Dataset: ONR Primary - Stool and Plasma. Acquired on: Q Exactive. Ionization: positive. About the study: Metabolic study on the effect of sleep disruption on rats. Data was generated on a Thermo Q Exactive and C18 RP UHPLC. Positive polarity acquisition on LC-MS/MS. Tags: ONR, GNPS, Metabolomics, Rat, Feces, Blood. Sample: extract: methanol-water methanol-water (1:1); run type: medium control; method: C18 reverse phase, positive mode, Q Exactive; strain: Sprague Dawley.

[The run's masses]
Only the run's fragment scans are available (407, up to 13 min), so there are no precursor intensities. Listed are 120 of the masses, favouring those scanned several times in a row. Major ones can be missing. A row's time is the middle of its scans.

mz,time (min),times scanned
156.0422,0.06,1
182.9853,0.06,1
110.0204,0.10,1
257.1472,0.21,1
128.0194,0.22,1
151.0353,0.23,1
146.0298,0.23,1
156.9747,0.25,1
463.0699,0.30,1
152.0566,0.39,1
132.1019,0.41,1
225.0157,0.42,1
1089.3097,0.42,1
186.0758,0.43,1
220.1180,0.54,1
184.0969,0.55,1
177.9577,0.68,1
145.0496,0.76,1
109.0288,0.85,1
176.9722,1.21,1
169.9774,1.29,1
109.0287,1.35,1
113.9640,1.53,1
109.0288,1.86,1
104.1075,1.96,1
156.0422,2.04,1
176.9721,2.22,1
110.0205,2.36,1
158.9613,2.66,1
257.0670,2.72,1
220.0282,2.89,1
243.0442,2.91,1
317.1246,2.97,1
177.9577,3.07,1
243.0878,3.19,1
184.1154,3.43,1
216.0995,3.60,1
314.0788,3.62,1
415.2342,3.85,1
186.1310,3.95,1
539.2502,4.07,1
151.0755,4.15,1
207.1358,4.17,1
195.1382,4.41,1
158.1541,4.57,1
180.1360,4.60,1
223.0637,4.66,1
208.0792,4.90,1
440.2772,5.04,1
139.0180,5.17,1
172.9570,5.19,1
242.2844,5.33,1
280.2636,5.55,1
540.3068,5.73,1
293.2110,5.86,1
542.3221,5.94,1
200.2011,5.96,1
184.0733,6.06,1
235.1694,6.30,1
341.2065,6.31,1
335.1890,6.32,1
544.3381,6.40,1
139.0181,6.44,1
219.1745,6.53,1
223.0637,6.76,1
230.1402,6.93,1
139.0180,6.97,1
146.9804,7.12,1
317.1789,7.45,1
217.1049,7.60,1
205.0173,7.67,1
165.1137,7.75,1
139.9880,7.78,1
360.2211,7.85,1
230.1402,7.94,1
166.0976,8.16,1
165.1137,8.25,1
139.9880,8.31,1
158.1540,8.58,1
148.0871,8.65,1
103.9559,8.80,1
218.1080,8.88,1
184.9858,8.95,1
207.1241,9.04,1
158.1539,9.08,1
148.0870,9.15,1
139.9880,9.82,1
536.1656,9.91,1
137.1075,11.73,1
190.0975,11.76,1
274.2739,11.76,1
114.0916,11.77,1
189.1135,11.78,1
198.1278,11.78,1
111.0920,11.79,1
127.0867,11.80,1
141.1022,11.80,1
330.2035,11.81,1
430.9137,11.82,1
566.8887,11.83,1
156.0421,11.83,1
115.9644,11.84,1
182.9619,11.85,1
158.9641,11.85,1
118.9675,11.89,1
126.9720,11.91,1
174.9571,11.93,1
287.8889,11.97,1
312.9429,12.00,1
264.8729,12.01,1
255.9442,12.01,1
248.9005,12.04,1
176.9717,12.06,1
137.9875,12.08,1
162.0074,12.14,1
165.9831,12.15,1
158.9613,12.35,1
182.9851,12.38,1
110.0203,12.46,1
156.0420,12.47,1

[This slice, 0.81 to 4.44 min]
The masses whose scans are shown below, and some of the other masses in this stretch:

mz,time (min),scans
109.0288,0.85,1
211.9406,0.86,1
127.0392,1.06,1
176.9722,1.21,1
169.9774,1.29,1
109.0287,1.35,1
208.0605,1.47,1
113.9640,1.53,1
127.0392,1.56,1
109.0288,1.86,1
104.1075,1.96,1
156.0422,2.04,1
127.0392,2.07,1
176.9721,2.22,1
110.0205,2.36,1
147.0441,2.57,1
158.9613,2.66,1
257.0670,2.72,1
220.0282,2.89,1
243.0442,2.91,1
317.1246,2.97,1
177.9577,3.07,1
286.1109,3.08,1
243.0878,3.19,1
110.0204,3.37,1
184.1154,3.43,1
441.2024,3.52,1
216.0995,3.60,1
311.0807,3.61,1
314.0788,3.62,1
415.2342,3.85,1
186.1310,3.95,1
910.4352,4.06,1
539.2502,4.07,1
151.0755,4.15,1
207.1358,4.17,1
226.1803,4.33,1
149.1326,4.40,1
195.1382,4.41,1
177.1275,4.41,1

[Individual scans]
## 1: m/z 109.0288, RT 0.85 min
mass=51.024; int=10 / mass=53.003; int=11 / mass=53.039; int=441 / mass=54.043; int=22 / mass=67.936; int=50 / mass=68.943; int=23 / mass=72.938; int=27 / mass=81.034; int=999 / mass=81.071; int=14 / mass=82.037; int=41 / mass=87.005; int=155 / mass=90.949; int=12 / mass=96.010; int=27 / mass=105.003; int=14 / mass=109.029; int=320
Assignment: Assigned product ions: 81.034 C5H5O+, 53.039 C4H5+. The ion is C6H5O2+.
Structure candidates, most likely first: 1,4-benzoquinone, O=C1C=CC(=O)C=C1 as [M+H]+, p=27%; 5-Hydroxymethyl-2-furancarboxaldehyde, O=Cc1ccc(CO)o1 as [M+H-H2O]+, p=10%; 1,2-Benzoquinone, O=C1C=CC=CC1=O as [M+H]+, p=6%; other, p=57%

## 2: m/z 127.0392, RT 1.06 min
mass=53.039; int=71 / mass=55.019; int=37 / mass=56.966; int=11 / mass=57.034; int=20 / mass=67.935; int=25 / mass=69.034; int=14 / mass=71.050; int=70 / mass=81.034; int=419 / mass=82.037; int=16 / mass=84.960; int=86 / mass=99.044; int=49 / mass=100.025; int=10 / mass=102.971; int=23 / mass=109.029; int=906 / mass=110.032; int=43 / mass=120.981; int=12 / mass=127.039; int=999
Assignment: Fragment formulas: 109.029 C6H5O2+, 81.034 C5H5O+, 53.039 C4H5+. The ion is C6H7O3+.

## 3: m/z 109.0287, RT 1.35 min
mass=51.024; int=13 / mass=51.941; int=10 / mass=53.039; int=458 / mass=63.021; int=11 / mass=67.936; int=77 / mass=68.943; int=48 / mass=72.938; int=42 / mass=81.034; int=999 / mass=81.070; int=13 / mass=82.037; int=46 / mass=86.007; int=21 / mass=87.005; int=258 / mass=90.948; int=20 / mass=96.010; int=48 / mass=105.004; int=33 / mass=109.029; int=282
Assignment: Assigned product ions: 81.034 C5H5O+, 53.039 C4H5+. The ion is C6H5O2+.
Structure candidates, most likely first: 1,4-benzoquinone, O=C1C=CC(=O)C=C1 as [M+H]+, p=27%; 5-Hydroxymethyl-2-furancarboxaldehyde, O=Cc1ccc(CO)o1 as [M+H-H2O]+, p=10%; 1,2-Benzoquinone, O=C1C=CC=CC1=O as [M+H]+, p=6%; other, p=57%

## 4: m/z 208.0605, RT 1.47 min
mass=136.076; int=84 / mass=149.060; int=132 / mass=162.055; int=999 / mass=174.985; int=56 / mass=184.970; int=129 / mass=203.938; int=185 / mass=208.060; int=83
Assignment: Peaks explained: 162.055 C9H8NO2+, 149.060 C9H9O2+, 136.076 C8H10NO+. Ion C10H10NO4+, likely [M+H]+ of C10H9NO4; structure open.

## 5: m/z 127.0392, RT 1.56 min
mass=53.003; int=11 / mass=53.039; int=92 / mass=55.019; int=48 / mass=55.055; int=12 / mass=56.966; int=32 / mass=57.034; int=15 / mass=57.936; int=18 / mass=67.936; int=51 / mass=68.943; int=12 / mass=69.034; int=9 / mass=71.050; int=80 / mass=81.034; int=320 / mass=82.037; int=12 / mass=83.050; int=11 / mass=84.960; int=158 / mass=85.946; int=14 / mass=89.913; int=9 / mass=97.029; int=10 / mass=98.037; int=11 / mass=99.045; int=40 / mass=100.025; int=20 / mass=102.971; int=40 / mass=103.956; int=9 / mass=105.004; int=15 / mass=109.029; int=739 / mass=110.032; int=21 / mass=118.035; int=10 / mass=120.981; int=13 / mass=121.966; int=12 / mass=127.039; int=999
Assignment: Assigned product ions: 109.029 C6H5O2+, 81.034 C5H5O+, 71.050 C4H7O+, 53.039 C4H5+. The ion is C6H7O3+.

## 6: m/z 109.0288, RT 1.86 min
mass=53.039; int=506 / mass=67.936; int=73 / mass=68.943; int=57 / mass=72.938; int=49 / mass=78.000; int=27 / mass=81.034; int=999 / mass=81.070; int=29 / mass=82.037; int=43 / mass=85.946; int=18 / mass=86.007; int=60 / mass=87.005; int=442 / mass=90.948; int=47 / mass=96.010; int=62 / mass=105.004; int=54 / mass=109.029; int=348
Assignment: Assigned product ions: 81.034 C5H5O+, 53.039 C4H5+. The ion is C6H5O2+.
Structure candidates, most likely first: 1,4-benzoquinone, O=C1C=CC(=O)C=C1 as [M+H]+, p=27%; 5-Hydroxymethyl-2-furancarboxaldehyde, O=Cc1ccc(CO)o1 as [M+H-H2O]+, p=10%; 1,2-Benzoquinone, O=C1C=CC=CC1=O as [M+H]+, p=6%; other, p=57%

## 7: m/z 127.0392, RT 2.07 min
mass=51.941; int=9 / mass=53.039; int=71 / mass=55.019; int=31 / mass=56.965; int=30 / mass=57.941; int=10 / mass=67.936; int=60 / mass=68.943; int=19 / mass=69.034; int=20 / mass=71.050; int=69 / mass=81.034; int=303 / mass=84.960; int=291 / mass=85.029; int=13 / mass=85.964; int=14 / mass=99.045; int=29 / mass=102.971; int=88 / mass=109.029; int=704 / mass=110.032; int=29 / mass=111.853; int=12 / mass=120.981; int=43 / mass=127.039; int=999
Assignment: Assigned product ions: 109.029 C6H5O2+, 81.034 C5H5O+, 71.050 C4H7O+, 53.039 C4H5+. The ion is C6H7O3+.

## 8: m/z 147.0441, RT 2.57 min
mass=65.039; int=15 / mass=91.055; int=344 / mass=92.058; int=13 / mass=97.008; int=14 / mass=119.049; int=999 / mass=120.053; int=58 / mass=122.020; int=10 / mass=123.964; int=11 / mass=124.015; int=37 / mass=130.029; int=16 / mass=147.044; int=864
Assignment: Peaks explained: 119.049 C8H7O+, 91.055 C7H7+. The ion is C9H7O2+.

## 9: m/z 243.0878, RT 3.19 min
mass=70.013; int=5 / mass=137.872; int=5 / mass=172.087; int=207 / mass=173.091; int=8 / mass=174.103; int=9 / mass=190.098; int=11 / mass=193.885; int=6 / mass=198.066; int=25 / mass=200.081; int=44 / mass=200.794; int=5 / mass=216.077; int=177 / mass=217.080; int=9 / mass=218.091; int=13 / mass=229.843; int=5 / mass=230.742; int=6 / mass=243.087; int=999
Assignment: Assigned product ions: 216.077 C11H10N3O2+, 200.081 C11H10N3O+, 172.087 C10H10N3+. C12H10N4O2, seen as [M+H]+. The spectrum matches lumichrome, c12cc(C)c(C)cc1nc1c(=O)[nH]c(=O)[nH]c1n2 (MSI level 2). Class: Pteridines and derivatives.

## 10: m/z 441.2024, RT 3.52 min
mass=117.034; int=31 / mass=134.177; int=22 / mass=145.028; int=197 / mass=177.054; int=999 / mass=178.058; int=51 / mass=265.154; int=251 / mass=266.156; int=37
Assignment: Assigned product ions: 265.154 C14H21N2O3+, 177.054 C10H9O3+, 145.028 C9H5O2+, 117.034 C8H5O+. [M+H]+, C24H28N2O6, COc1cc(C=CC(=O)NCCCCNC(=O)C=Cc2ccc(O)c(OC)c2)ccc1O, Diferuloyl putrescine [level 2]. Class: Benzenoids > Phenols.

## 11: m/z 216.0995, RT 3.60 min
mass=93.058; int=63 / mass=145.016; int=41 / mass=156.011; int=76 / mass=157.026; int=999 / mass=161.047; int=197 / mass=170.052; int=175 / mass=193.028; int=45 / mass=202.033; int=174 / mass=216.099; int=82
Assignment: The ion is C11H15NNaO2+. This ion alone may not settle the call.

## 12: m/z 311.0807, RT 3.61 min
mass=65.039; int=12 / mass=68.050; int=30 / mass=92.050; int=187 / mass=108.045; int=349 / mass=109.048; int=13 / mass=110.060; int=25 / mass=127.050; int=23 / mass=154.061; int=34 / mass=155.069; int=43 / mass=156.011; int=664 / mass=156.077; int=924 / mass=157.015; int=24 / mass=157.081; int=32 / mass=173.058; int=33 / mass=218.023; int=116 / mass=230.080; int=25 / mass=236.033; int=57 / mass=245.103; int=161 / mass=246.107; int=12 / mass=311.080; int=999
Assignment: Fragments: 156.077 C6H10N3O2+, 156.011 C6H6NO2S+, 108.045 C6H6NO+, 92.050 C6H6N+. [M+H]+, C12H14N4O4S, COc1cc(NS(=O)(=O)c2ccc(N)cc2)nc(OC)n1, Sulfadimethoxine [level 2] Alternative with the same formula: Sulfadoxine (COc1ncnc(NS(=O)(=O)c2ccc(N)cc2)c1OC). Belongs to Benzene and substituted derivatives.

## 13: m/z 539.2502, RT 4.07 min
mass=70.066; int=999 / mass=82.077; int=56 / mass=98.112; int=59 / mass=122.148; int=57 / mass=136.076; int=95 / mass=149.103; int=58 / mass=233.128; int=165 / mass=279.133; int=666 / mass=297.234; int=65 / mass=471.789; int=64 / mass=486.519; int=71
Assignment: Fragments: 149.103 C4H13N4O2+, 136.076 C8H10NO+, 70.066 C4H8N+. Ion C28H35N4O7+, likely [M+H]+ of C28H34N4O7; structure open. Likely class: Carboxylic acids and derivatives.
Structure candidates for C28H34N4O7 [M+H]+, most likely first: CC(=O)NC(C)C(=O)NC(Cc1ccccc1)C(=O)N1CCCC1C(=O)NC(Cc1ccc(O)cc1)C(=O)O (in silico), p=17%; other, p=83%

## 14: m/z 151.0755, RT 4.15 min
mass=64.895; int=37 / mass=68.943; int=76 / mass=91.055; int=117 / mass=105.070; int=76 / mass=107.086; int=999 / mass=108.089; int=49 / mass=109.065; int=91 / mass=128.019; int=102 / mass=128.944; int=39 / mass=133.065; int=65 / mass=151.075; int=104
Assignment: Fragment formulas: 133.065 C9H9O+, 109.065 C7H9O+, 107.086 C8H11+, 105.070 C8H9+, 91.055 C7H7+. Ion C9H11O2+, likely [M+H]+ of C9H10O2; structure open. Likely class: Benzene and substituted derivatives.
Structure candidates for C9H10O2 [M+H]+, most likely first: 3,4-Dimethylbenzoic acid, Cc1ccc(C(=O)O)cc1C, p=23%; Hydrocinnamic acid, O=C(O)CCc1ccccc1, p=9%; 3,5-dimethylbenzoic acid, Cc1cc(C)cc(C(=O)O)c1, p=8%; 2,3-dimethylbenzoic acid, Cc1cccc(C(=O)O)c1C, p=7%; 2,4-dimethylbenzoic acid, Cc1ccc(C(=O)O)c(C)c1, p=5%; other, p=48%

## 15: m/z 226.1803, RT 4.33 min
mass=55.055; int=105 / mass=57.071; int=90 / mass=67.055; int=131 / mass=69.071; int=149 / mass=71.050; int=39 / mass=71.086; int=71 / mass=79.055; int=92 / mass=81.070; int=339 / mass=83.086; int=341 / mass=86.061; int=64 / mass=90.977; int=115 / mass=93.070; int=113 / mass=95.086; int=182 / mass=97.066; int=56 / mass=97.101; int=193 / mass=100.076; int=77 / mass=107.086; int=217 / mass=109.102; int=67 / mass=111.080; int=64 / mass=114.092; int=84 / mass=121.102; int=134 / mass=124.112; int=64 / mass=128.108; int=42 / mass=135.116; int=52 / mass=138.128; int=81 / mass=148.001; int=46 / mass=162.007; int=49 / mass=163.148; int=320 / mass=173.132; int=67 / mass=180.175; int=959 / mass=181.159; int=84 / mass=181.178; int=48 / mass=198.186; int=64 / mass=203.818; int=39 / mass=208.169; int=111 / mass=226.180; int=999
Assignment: Assigned ions: 180.175 C12H22N+, 163.148 C12H19+, 107.086 C8H11+, 97.101 C7H13+, 83.086 C6H11+, 81.070 C6H9+. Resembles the [M+H-H2O]+ spectrum of FA 13:1;O2 (m/z 227.1642); the precursor differs by +HN -O. Ion formula C13H24NO2+. Most simply O replaced by NH (such as acid to amide), position undetermined. The link is tentative.

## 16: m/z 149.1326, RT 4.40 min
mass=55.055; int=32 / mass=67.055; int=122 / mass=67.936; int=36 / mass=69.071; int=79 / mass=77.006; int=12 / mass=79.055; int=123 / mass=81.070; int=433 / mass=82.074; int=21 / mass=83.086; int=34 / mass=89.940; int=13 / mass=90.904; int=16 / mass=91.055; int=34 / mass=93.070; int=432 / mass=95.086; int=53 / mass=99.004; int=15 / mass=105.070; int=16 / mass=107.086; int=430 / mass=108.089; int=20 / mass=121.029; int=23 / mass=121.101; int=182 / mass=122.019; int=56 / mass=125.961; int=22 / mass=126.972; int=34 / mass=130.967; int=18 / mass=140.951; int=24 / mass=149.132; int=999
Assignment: Fragments: 93.070 C7H9+, 81.070 C6H9+. The ion is C11H17+.

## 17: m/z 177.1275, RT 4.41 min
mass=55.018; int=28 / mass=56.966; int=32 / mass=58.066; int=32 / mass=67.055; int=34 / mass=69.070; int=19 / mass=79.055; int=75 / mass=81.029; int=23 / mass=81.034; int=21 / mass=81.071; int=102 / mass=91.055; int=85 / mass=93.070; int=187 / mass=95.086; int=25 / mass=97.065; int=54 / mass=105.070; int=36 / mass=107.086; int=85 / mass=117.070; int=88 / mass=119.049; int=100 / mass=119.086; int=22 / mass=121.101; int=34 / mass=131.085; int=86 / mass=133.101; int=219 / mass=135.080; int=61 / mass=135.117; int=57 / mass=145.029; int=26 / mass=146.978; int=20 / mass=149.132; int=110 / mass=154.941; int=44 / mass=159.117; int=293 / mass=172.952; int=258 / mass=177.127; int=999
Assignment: Fragment formulas: 159.117 C12H15+, 133.101 C10H13+, 93.070 C7H9+. The ion is C12H17O+.

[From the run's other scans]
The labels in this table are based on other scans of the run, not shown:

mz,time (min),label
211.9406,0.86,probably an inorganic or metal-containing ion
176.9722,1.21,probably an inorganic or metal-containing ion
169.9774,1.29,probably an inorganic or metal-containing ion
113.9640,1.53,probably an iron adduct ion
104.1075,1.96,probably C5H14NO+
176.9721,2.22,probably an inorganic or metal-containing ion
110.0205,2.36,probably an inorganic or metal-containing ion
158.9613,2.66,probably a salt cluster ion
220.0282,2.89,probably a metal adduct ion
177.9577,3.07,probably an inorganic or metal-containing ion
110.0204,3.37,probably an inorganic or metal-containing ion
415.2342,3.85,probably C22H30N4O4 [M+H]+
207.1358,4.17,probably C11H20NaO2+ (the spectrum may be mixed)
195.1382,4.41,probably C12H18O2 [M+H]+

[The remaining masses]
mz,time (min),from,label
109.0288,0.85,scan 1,C6H5O2+
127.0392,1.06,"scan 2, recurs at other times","C6H7O3+ (perhaps background, or a peak's tail)"
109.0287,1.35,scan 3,C6H5O2+
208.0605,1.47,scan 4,probably C10H9NO4 [M+H]+
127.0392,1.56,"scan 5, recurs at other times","C6H7O3+ (perhaps background, or a peak's tail)"
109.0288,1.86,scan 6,C6H5O2+
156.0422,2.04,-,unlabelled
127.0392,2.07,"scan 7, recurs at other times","C6H7O3+ (perhaps background, or a peak's tail)"
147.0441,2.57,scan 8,C9H7O2+
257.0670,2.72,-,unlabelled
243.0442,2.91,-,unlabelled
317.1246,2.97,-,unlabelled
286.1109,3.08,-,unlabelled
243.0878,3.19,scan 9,"putatively lumichrome, C12H10N4O2 [M+H]+"
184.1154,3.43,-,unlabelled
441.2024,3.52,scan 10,"putatively Diferuloyl putrescine, C24H28N2O6 [M+H]+"
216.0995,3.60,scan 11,probably C11H15NNaO2+
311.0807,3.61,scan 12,"putatively Sulfadimethoxine or an isomer, C12H14N4O4S [M+H]+, often an added standard"
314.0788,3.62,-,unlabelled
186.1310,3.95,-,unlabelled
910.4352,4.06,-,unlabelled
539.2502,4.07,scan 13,probably C28H34N4O7 [M+H]+
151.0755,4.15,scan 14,probably C9H10O2 [M+H]+
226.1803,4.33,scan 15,C13H24NO2+
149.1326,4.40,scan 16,C11H17+
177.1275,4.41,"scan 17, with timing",probably [M+H-H2O]+ of the molecule that gives 195.1382 (C12H18O2)

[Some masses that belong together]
- At 4.41 min, 2 masses probably come from one molecule, C12H18O2: 195.1382 [M+H]+ and 177.1275 [M+H-H2O]+.